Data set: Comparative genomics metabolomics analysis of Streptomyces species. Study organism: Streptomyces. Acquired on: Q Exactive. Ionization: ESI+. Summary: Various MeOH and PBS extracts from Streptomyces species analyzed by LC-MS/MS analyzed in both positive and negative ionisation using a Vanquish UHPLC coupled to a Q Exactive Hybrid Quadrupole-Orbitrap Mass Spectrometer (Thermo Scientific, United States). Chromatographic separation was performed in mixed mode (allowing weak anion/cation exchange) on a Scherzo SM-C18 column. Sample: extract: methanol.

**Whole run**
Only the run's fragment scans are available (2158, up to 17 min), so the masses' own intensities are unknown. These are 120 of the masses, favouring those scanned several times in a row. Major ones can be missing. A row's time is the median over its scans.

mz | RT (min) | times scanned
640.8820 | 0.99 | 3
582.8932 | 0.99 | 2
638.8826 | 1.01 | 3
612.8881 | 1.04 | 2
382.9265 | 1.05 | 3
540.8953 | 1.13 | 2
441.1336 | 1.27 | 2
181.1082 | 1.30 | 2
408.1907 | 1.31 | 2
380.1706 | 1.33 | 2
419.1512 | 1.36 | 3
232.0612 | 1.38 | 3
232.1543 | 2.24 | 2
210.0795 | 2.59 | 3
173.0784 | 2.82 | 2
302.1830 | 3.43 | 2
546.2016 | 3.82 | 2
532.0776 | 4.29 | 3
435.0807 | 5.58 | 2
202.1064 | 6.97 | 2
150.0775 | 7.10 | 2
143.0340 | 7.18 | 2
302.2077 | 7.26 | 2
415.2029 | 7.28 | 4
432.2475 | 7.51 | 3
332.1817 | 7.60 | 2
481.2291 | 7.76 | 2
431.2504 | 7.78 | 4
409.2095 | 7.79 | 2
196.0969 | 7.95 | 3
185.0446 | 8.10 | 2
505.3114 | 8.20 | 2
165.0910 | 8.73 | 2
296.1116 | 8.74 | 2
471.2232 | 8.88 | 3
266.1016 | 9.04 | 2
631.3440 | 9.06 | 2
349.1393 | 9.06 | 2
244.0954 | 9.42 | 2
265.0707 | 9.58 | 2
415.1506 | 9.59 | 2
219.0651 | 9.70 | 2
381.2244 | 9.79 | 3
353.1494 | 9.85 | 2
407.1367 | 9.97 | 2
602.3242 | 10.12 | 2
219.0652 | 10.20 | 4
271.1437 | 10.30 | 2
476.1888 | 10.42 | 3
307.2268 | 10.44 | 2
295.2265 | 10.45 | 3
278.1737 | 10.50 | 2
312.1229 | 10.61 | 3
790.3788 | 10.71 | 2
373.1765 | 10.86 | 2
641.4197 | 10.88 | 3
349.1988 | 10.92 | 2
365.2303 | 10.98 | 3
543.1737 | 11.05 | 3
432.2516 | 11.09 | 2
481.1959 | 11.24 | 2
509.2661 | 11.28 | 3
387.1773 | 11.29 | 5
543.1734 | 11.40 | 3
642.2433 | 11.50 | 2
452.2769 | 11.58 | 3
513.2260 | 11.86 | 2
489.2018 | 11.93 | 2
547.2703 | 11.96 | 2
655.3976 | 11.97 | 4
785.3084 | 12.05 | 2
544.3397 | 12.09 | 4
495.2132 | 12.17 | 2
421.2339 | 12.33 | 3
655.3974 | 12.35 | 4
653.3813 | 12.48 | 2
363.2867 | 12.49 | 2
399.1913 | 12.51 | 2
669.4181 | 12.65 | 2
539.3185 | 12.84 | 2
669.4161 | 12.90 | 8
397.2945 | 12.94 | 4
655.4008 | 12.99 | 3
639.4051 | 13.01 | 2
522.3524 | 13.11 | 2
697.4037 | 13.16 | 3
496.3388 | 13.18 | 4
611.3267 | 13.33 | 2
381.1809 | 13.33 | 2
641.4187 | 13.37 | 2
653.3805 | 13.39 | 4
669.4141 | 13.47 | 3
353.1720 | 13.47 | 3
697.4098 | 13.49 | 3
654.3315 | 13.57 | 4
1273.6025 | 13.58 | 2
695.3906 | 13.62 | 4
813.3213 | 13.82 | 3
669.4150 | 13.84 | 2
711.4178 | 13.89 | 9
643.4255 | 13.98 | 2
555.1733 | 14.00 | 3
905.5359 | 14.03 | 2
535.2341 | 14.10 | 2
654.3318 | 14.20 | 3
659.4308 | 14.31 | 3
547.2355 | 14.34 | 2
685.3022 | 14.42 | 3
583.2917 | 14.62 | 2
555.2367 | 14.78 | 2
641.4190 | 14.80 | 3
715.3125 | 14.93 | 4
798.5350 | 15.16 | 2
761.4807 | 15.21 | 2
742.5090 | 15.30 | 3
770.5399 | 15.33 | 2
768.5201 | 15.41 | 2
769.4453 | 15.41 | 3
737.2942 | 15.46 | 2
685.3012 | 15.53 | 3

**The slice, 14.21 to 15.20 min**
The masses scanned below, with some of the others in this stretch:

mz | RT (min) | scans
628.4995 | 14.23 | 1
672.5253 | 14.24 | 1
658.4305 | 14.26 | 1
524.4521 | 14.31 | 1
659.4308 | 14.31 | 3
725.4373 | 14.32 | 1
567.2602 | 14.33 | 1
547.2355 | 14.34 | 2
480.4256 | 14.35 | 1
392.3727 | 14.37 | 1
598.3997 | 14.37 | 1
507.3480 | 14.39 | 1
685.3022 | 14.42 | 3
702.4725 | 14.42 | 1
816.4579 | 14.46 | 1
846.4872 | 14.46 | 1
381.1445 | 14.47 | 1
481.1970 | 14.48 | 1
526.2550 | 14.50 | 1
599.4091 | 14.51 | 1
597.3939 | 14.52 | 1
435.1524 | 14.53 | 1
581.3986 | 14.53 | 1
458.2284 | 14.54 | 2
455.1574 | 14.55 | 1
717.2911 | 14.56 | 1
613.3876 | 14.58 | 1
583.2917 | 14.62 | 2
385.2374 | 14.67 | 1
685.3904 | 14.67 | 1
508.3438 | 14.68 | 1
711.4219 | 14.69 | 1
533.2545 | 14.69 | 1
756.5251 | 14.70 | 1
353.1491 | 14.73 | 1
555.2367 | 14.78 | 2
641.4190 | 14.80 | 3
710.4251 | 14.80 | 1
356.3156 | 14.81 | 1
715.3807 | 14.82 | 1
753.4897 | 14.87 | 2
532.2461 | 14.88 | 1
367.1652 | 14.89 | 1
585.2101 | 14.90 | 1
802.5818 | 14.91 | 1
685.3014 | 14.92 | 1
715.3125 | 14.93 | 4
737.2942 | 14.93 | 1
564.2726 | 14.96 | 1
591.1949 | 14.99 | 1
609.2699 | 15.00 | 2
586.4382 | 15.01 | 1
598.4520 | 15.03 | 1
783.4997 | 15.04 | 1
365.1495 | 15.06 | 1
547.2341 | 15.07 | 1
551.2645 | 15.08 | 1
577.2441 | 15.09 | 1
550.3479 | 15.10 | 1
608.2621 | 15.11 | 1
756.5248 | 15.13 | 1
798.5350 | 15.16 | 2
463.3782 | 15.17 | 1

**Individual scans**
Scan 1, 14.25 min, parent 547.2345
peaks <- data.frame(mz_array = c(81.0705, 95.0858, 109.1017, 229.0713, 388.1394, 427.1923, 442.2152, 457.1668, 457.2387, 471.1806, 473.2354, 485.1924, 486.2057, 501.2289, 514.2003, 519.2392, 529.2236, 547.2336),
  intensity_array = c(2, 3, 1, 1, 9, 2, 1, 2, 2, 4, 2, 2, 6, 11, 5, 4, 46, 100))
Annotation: Best ion formula, uncertain: C33H31N4O4+.
Peak assignments:
- 547.2336: C33H31N4O4+ precursor
- 529.2236: C33H29N4O3+ (loss of H2O)
- 519.2392: C32H31N4O3+ (loss of CO)
- 514.2003: C32H26N4O3+•
- 501.2289: C32H29N4O2+ (loss of CH2O2)
- 486.2057: C31H26N4O2+•
- 473.2354: C31H29N4O+ (loss of C2H2O3)
- 457.1668: C29H21N4O2+ (loss of C4H10O2)
- 95.0858: C7H11+
Chance of each structure for C33H30N4O4 [M+H]+:
- C=CC1=C(C)c2cc3[nH]c(cc4nc5c6c7[nH]c(cc1n2)c(C)c7C(=O)OC6(O)C(=O)CCC5C4C)c(C)c3C=C (in silico) (11%)
- other (89%)

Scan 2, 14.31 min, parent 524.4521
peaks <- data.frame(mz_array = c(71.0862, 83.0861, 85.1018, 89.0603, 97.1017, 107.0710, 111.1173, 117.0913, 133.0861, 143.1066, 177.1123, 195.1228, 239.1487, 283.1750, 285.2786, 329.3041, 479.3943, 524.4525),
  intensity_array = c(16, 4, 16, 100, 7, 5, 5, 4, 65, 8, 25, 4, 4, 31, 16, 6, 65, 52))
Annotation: C28H62NO7+; most likely C28H58O7 as [M+NH4]+. No structure assigned.
Peak assignments:
- 524.4525: C28H62NO7+ precursor
- 479.3943: C26H55O7+ (loss of C2H7N)
- 285.2786: C18H37O2+
- 283.1750: C12H27O7+
- 239.1487: C10H23O6+
- 195.1228: C8H19O5+
- 143.1066: C8H15O2+
- 117.0913: C6H13O2+
- 111.1173: C8H15+
- 107.0710: C4H11O3+
- 97.1017: C7H13+
- 85.1018: C6H13+
- 71.0862: C5H11+
Chance of each structure for C28H58O7 [M+NH4]+:
- CCCCCCCCCCCCCCCCOCCOCCOCCOCCOCCOCCO (50%)
- other (50%)

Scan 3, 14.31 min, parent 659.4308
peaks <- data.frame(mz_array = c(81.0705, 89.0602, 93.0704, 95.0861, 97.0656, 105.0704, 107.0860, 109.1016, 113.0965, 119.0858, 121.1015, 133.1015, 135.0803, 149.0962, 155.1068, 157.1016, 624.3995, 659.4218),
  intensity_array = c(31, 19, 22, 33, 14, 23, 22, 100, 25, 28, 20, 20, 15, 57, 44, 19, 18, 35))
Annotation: Level 3: C42H58O6 | [M+H]+ | Fucoxanthin or isomer | CC(=O)OC1CC(C)(C)C(=C=CC(C)=CC=CC(C)=CC=CC=C(C)C=CC=C(C)C(=O)CC23OC2(C)CC(O)CC3(C)C)C(C)(O)C1.
Peak assignments:
- 157.1016: C12H13+
- 149.0962: C10H13O+
- 135.0803: C9H11O+
- 133.1015: C10H13+
- 121.1015: C9H13+
- 119.0858: C9H11+
- 109.1016: C8H13+
- 107.0860: C8H11+
- 105.0704: C8H9+
- 95.0861: C7H11+
- 93.0704: C7H9+
- 81.0705: C6H9+

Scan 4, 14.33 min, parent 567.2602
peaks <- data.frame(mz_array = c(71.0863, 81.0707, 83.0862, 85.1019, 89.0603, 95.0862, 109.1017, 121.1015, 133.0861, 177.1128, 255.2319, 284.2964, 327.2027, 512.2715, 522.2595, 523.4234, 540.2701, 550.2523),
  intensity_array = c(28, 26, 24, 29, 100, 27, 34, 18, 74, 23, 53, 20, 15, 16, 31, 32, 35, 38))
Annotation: Low-mass fragments fit 133.0861 C6H13O3+, 121.1015 C9H13+, 109.1017 C8H13+, 95.0862 C7H11+, 89.0603 C4H9O2+, 83.0862 C6H11+. Commonly read as 133.0861 (polyethylene glycol unit), 89.0603 (polyethylene glycol unit), though other structures fit.

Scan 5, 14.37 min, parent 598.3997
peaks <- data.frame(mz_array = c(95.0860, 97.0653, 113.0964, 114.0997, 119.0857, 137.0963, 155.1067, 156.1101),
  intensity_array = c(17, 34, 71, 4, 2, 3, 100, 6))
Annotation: Low-mass fragments fit 155.1067 C9H15O2+, 113.0964 C7H13O+, 97.0653 C6H9O+, 95.0860 C7H11+.

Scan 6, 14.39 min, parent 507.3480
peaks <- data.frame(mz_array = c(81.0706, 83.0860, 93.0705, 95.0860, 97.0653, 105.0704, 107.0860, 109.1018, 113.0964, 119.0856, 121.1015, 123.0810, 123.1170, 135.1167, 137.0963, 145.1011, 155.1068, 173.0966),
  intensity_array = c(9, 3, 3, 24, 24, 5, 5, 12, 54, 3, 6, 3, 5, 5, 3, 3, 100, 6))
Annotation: Low-mass fragments fit 155.1068 C9H15O2+, 123.1170 C9H15+, 121.1015 C9H13+, 113.0964 C7H13O+, 109.1018 C8H13+, 107.0860 C8H11+, 97.0653 C6H9O+, 95.0860 C7H11+, 81.0706 C6H9+. Tentative formulas, best first: C33H47O4+, score 0.34.

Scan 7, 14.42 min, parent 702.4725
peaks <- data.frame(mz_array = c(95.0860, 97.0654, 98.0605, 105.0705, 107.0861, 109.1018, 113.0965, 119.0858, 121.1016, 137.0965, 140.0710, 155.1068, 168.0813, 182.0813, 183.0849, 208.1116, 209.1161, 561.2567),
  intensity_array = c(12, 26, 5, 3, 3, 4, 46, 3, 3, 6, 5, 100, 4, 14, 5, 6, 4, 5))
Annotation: Tentative formulas, best first: C36H68N3O8S+, score 0.54; C44H64NO6+, score 0.46. Assuming C36H68N3O8S+: peaks explained: 208.1116 C7H18N3O2S+, 182.0813 C9H12NO3+, 155.1068 C9H15O2+, 140.0710 C7H10NO2+, 137.0965 C9H13O+, 113.0965 C7H13O+, 109.1018 C8H13+, 98.0605 C5H8NO+, 97.0654 C6H9O+, 95.0860 C7H11+.

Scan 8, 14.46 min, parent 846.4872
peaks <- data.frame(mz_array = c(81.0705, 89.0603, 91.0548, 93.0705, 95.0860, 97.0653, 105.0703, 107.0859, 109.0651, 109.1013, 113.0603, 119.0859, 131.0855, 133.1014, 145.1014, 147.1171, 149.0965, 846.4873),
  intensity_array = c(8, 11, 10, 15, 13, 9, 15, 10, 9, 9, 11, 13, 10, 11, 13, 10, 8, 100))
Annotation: Formula only (level 4): C42H68O16, [M+NH4]+.
Peak assignments:
- 846.4873: C42H72NO16+ precursor
- 149.0965: C10H13O+
- 147.1171: C11H15+
- 145.1014: C11H13+
- 133.1014: C10H13+
- 131.0855: C10H11+
- 119.0859: C9H11+
- 113.0603: C6H9O2+
- 109.1013: C8H13+
- 109.0651: C7H9O+
- 107.0859: C8H11+
- 105.0703: C8H9+
- 97.0653: C6H9O+
- 95.0860: C7H11+
- 93.0705: C7H9+
- 91.0548: C7H7+
- 89.0603: C4H9O2+
- 81.0705: C6H9+

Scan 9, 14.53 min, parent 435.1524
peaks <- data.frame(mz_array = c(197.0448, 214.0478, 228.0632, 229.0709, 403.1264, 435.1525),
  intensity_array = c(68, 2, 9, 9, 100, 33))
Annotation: Best ion formula, uncertain: C22H24N2NaO6+. Another ion of the same compound would help confirm this.
Peak assignments:
- 435.1525: C22H24N2NaO6+ precursor
- 403.1264: C21H20N2NaO5+ (loss of CH4O)
- 229.0709: C10H13O6+
- 228.0632: C11H11NNaO3+
- 197.0448: C9H9O5+

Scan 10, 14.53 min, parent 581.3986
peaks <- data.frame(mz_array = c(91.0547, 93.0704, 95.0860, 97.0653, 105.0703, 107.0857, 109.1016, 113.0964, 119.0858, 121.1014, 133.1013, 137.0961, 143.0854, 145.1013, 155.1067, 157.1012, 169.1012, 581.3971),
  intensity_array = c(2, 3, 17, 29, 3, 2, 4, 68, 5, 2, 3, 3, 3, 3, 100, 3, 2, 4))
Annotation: Best ion formula, uncertain: C40H53O3+. The call may need more than this one scan.
Peak assignments:
- 581.3971: C40H53O3+ precursor
- 155.1067: C9H15O2+
- 119.0858: C9H11+
- 113.0964: C7H13O+
- 109.1016: C8H13+
- 97.0653: C6H9O+
- 95.0860: C7H11+

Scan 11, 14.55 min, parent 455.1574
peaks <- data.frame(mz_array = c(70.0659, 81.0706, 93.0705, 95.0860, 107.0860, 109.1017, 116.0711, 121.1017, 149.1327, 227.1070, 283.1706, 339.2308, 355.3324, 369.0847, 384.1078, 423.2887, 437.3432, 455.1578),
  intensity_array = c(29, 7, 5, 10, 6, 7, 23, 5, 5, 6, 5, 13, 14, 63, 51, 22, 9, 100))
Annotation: Low-mass fragments fit 149.1327 C11H17+, 121.1017 C9H13+, 116.0711 C5H10NO2+, 109.1017 C8H13+, 107.0860 C8H11+, 95.0860 C7H11+, 93.0705 C7H9+.

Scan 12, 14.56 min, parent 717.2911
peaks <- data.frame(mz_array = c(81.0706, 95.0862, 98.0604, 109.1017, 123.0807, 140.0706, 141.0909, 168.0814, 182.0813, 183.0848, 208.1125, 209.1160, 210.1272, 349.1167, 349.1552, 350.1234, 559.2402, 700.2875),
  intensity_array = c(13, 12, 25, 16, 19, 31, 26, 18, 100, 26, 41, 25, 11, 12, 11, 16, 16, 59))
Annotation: Low-mass fragments fit 141.0909 C8H13O2+, 140.0706 C7H10NO2+, 123.0807 C8H11O+, 109.1017 C8H13+, 98.0604 C5H8NO+, 95.0862 C7H11+, 81.0706 C6H9+.

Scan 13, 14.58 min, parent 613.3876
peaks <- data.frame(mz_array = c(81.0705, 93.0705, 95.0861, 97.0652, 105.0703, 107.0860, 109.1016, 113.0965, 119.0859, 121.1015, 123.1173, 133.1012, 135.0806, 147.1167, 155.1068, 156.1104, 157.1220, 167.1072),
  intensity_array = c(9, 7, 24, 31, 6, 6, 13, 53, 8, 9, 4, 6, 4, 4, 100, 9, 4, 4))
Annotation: Low-mass fragments fit 155.1068 C9H15O2+, 133.1012 C10H13+, 121.1015 C9H13+, 119.0859 C9H11+, 113.0965 C7H13O+, 109.1016 C8H13+, 107.0860 C8H11+, 105.0703 C8H9+, 97.0652 C6H9O+, 95.0861 C7H11+, 93.0705 C7H9+, 81.0705 C6H9+. Tentative formulas, best first: C40H53O5+, score 0.25.

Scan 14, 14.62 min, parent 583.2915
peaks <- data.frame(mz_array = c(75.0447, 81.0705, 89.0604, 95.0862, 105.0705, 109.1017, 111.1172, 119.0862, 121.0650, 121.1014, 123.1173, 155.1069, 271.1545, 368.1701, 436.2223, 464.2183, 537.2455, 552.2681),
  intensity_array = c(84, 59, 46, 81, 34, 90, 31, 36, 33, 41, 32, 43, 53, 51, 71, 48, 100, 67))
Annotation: Low-mass fragments fit 155.1069 C9H15O2+, 123.1173 C9H15+, 121.1014 C9H13+, 121.0650 C8H9O+, 119.0862 C9H11+, 111.1172 C8H15+, 109.1017 C8H13+, 105.0705 C8H9+, 95.0862 C7H11+, 89.0604 C4H9O2+, 81.0705 C6H9+, 75.0447 C3H7O2+. Commonly read as 89.0604 (polyethylene glycol unit), though other structures fit.

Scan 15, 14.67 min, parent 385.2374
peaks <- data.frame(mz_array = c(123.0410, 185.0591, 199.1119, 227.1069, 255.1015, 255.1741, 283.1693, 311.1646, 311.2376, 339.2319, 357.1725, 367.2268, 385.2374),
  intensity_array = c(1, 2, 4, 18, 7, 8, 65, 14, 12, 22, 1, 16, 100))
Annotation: The ion is C24H33O4+.
Peak assignments:
- 385.2374: C24H33O4+ precursor
- 367.2268: C24H31O3+ (loss of H2O)
- 339.2319: C23H31O2+ (loss of CH2O2)
- 311.2376: C22H31O+ (loss of C2H2O3)
- 311.1646: C20H23O3+ (loss of C4H10O)
- 283.1693: C19H23O2+
- 255.1741: C18H23O+
- 255.1015: C16H15O3+
- 227.1069: C15H15O2+
- 199.1119: C14H15O+

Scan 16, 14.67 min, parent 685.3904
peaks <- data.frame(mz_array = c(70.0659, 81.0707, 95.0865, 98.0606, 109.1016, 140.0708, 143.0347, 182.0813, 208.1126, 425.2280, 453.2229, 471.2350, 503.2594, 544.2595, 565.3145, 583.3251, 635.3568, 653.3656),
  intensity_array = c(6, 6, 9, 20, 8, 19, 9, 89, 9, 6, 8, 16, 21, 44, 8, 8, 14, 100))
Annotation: Mass differences fit CH4O to 653.3656. Low-mass fragments fit 143.0347 C6H7O4+, 140.0708 C7H10NO2+, 109.1016 C8H13+, 98.0606 C5H8NO+.

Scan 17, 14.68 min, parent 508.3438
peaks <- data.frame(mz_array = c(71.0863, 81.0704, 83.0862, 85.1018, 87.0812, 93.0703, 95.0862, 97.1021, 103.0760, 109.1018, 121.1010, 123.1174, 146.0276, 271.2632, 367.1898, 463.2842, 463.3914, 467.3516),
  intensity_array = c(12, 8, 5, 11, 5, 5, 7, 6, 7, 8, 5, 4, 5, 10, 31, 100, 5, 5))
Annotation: Low-mass fragments fit 109.1018 C8H13+, 103.0760 C5H11O2+, 95.0862 C7H11+, 85.1018 C6H13+, 83.0862 C6H11+, 81.0704 C6H9+.

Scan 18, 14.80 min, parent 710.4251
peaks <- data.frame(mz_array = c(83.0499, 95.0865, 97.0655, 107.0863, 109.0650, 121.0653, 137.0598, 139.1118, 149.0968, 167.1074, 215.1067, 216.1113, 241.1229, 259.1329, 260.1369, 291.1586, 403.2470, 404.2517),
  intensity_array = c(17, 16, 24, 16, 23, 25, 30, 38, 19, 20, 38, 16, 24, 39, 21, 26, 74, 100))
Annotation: Low-mass fragments fit 167.1074 C10H15O2+, 149.0968 C10H13O+, 139.1118 C9H15O+, 121.0653 C8H9O+, 109.0650 C7H9O+, 107.0863 C8H11+, 97.0655 C6H9O+.

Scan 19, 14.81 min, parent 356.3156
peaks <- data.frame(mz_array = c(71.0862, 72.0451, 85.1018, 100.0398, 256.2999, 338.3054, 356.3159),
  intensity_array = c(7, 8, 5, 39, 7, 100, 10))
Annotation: The ion is C21H42NO3+.
Peak assignments:
- 356.3159: C21H42NO3+ precursor
- 338.3054: C21H40NO2+ (loss of H2O)
- 256.2999: C17H38N+
- 100.0398: C4H6NO2+
- 85.1018: C6H13+
- 72.0451: C3H6NO+
- 71.0862: C5H11+

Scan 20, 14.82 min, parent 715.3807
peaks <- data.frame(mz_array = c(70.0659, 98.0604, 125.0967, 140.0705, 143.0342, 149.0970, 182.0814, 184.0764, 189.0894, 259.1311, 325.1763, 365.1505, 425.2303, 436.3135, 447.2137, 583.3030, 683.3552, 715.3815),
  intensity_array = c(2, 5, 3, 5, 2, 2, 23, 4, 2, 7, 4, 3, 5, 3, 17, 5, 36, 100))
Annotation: Mass differences fit CH4O to 683.3552. Low-mass fragments fit 149.0970 C10H13O+, 143.0342 C6H7O4+, 125.0967 C8H13O+, 98.0604 C5H8NO+.

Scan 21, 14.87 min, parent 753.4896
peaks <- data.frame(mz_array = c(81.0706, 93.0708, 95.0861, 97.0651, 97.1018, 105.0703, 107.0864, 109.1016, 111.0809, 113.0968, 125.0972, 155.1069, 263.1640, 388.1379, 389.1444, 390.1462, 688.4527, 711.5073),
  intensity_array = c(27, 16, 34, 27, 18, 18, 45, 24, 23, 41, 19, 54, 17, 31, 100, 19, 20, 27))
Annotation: Low-mass fragments fit 155.1069 C9H15O2+, 113.0968 C7H13O+, 111.0809 C7H11O+, 109.1016 C8H13+, 105.0703 C8H9+, 97.1018 C7H13+, 97.0651 C6H9O+, 95.0861 C7H11+.

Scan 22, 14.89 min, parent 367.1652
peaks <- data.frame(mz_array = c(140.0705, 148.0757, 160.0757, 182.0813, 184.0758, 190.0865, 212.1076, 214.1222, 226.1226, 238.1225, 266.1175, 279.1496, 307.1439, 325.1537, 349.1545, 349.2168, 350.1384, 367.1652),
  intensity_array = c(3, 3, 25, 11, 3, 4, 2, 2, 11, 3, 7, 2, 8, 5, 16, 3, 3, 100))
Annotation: C21H23N2O4+; most likely C21H22N2O4 as [M+H]+. No structure assigned.
Peak assignments:
- 367.1652: C21H23N2O4+ precursor
- 279.1496: C18H19N2O+ (loss of C3H4O3)
- 266.1175: C17H16NO2+
- 238.1225: C16H16NO+
- 226.1226: C15H16NO+
- 214.1222: C14H16NO+
- 212.1076: C14H14NO+
- 190.0865: C11H12NO2+
- 184.0758: C12H10NO+
- 182.0813: C9H12NO3+
- 160.0757: C10H10NO+
- 148.0757: C9H10NO+
- 140.0705: C7H10NO2+
Chance of each structure for C21H22N2O4 [M+H]+:
- Speradine a, CC(=O)C1=C(O)C2C3C4C(=O)N(C)c5cccc(c54)CC3C(C)(C)N2C1=O (23%)
- other (77%)

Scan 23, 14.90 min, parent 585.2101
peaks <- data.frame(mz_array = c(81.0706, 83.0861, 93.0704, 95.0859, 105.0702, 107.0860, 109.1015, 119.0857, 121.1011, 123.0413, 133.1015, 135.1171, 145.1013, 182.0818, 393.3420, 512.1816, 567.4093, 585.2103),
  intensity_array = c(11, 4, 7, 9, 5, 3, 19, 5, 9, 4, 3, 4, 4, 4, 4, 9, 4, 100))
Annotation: Low-mass fragments fit 145.1013 C11H13+, 135.1171 C10H15+, 133.1015 C10H13+, 121.1011 C9H13+, 119.0857 C9H11+, 109.1015 C8H13+, 107.0860 C8H11+, 105.0702 C8H9+, 95.0859 C7H11+, 93.0704 C7H9+, 83.0861 C6H11+.

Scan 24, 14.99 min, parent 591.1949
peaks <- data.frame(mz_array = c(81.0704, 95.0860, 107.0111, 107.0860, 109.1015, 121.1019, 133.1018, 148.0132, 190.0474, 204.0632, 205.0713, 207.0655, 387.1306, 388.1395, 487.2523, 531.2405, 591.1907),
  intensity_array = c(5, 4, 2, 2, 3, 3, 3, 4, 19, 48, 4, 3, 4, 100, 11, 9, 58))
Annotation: Tentative formulas, best first: C29H32N2NaO10+, score 0.08.

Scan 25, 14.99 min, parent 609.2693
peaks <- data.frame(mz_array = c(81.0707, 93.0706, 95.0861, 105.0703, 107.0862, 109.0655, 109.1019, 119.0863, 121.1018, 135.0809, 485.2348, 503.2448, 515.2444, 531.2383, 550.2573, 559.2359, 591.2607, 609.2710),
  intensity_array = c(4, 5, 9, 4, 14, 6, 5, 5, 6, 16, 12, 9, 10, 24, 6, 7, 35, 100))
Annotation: Best ion formula, uncertain: C34H41O10+.
Peak assignments:
- 609.2710: C34H41O10+ precursor
- 591.2607: C34H39O9+ (loss of H2O)
- 559.2359: C33H35O8+
- 550.2573: C32H38O8+•
- 531.2383: C32H35O7+ (loss of C2H6O3)
- 515.2444: C32H35O6+ (loss of C2H6O4)
- 503.2448: C31H35O6+
- 485.2348: C31H33O5+
- 135.0809: C9H11O+
- 121.1018: C9H13+
- 119.0863: C9H11+
- 109.1019: C8H13+
- 109.0655: C7H9O+
- 107.0862: C8H11+
- 105.0703: C8H9+
- 95.0861: C7H11+
- 93.0706: C7H9+
- 81.0707: C6H9+

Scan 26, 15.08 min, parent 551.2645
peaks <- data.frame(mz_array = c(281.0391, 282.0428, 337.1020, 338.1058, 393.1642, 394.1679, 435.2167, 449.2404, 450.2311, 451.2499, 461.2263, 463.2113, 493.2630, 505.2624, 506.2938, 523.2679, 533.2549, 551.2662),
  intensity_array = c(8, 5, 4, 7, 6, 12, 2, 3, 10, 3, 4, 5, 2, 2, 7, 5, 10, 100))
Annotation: Mass differences fit H2O to 533.2549.

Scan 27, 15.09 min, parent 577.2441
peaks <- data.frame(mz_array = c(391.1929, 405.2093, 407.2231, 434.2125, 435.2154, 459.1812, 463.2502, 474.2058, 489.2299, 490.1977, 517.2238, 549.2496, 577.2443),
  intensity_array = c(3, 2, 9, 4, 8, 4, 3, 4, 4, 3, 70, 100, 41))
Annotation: Best ion formula, uncertain: C34H33N4O5+.
Peak assignments:
- 577.2443: C34H33N4O5+ precursor
- 549.2496: C33H33N4O4+ (loss of CO)
- 517.2238: C32H29N4O3+ (loss of C2H4O2)
Chance of each structure for C34H32N4O5 [M+H]+:
- C=Cc1c(C)c2cc3nc(c4c5[nH]c(cc6nc(cc1[nH]2)C(C)=C6CC)c(C)c5C(=O)OC4=O)C(CCC(=O)OC)=C3C (7%)
- C=CC1=C(C)c2cc3nc(c4c5[nH]c(cc6[nH]c(cc1n2)c(C)c6CC)c(C)c5C(=O)OC(=O)C4)C(=CCC(=O)O)C3C (6%)
- C=Cc1c(C)c2cc3nc(c4c5nc(cc6[nH]c(cc1[nH]2)c(C)c6CC)C(C)=C5C(=O)OC(=O)C4)C1(C3)CC1CC(=O)O (4%)
- other (83%)

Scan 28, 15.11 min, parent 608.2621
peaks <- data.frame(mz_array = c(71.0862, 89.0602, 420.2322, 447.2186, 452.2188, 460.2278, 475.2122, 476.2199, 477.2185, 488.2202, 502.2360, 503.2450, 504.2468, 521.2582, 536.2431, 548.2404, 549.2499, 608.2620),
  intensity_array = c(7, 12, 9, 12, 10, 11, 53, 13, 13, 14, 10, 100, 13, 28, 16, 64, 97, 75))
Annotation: Mass differences fit C5H8O4 to 476.2199. Low-mass fragments fit 89.0602 C4H9O2+.

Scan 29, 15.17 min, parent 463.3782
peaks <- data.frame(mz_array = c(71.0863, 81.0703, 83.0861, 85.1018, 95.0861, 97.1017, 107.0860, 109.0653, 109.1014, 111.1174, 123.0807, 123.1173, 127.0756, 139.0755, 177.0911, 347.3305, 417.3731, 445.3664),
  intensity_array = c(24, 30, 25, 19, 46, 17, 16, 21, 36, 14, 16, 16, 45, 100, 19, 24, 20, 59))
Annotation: C29H51O4+; most likely C29H50O4 as [M+H]+. No structure assigned.
Peak assignments:
- 417.3731: C28H49O2+ (loss of CH2O2)
- 177.0911: C11H13O2+
- 139.0755: C8H11O2+
- 127.0756: C7H11O2+
- 123.1173: C9H15+
- 123.0807: C8H11O+
- 111.1174: C8H15+
- 109.1014: C8H13+
- 109.0653: C7H9O+
- 107.0860: C8H11+
- 97.1017: C7H13+
- 95.0861: C7H11+
- 85.1018: C6H13+
- 83.0861: C6H11+
- 81.0703: C6H9+
- 71.0863: C5H11+
Chance of each structure for C29H50O4 [M+H]+:
- Alpha-Tocospiro A, CC(=O)C1(O)C(C)=C(C)C(=O)C12CCC(C)(CCCC(C)CCCC(C)CCCC(C)C)O2 (15%)
- CC(=O)C12OC(C)(CCCC(C)CCCC(C)CCCC(C)C)CCC1(O)C(=O)C(C)=C2C (9%)
- CC1=C(CCC(C)(O)CCCC(C)CCCC(C)CCCC(C)C)C(=O)C2(C)OC2(C)C1=O (5%)
- CC1=C(C)C(=O)C2(C)OC(C)(CCCC(C)CCCC(C)CCCC(C)C)CCC2(O)C1=O (4%)
- CC1=C(C)C(=O)C2(CCC(C)(O)CCCC(C)CCCC(C)CCCC(C)C)OC2(C)C1=O (4%)
- other (63%)

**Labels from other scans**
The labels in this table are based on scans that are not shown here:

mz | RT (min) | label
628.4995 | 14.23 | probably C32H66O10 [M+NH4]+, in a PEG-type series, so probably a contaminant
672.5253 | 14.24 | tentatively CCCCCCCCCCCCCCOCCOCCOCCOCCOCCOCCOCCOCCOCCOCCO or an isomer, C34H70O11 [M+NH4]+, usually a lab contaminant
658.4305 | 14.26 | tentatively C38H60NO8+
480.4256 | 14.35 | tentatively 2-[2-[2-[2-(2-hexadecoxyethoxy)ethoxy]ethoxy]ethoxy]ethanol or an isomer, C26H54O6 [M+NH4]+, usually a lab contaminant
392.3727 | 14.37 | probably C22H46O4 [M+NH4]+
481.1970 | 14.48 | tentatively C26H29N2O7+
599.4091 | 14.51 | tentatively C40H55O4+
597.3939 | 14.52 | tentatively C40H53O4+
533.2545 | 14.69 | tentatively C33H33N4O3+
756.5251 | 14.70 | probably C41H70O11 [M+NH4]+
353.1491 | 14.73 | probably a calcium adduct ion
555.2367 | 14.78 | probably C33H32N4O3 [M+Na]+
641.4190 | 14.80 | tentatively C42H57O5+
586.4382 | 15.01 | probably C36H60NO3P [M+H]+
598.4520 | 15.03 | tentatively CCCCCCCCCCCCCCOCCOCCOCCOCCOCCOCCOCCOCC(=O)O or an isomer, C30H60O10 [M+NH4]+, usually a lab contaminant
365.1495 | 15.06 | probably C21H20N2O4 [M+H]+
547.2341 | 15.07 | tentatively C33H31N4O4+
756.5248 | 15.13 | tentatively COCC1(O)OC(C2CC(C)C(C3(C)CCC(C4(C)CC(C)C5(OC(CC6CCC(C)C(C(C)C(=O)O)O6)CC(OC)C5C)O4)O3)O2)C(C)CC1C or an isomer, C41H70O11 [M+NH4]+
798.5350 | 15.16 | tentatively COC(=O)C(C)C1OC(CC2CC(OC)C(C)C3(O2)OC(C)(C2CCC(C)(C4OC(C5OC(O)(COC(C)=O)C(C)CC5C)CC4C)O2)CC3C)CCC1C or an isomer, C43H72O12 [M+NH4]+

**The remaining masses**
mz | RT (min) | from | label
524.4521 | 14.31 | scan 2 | probably C28H58O7 [M+NH4]+
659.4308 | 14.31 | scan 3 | tentatively Fucoxanthin or an isomer, C42H58O6 [M+H]+
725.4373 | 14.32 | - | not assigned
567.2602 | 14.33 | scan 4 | not assigned
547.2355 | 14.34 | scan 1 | tentatively C33H31N4O4+
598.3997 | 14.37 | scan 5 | not assigned
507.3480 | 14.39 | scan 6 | not assigned
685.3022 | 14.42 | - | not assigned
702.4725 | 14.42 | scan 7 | not assigned
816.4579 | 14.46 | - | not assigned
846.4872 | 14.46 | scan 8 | probably C42H68O16 [M+NH4]+
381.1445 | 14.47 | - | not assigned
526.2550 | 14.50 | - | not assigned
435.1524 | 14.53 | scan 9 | tentatively C22H24N2NaO6+
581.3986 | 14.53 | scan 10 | tentatively C40H53O3+
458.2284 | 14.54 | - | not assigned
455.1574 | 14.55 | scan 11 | not assigned
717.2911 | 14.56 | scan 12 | not assigned
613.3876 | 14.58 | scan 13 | not assigned
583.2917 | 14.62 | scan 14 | not assigned
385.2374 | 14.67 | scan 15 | C24H33O4+
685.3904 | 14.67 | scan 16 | not assigned
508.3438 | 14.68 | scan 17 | not assigned
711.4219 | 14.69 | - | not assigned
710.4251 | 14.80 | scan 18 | not assigned
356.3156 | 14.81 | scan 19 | C21H42NO3+
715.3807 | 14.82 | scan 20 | not assigned
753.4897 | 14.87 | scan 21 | not assigned
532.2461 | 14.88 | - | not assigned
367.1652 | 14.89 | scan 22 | probably C21H22N2O4 [M+H]+
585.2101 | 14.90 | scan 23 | not assigned
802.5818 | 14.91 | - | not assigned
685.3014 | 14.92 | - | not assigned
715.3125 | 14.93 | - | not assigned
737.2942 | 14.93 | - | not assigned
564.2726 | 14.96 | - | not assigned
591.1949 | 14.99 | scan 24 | not assigned
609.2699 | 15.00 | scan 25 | tentatively C34H41O10+
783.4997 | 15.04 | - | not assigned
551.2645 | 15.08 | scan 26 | not assigned
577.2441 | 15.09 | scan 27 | tentatively C34H33N4O5+
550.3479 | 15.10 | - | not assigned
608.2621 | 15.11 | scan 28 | not assigned
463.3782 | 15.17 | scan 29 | probably C29H50O4 [M+H]+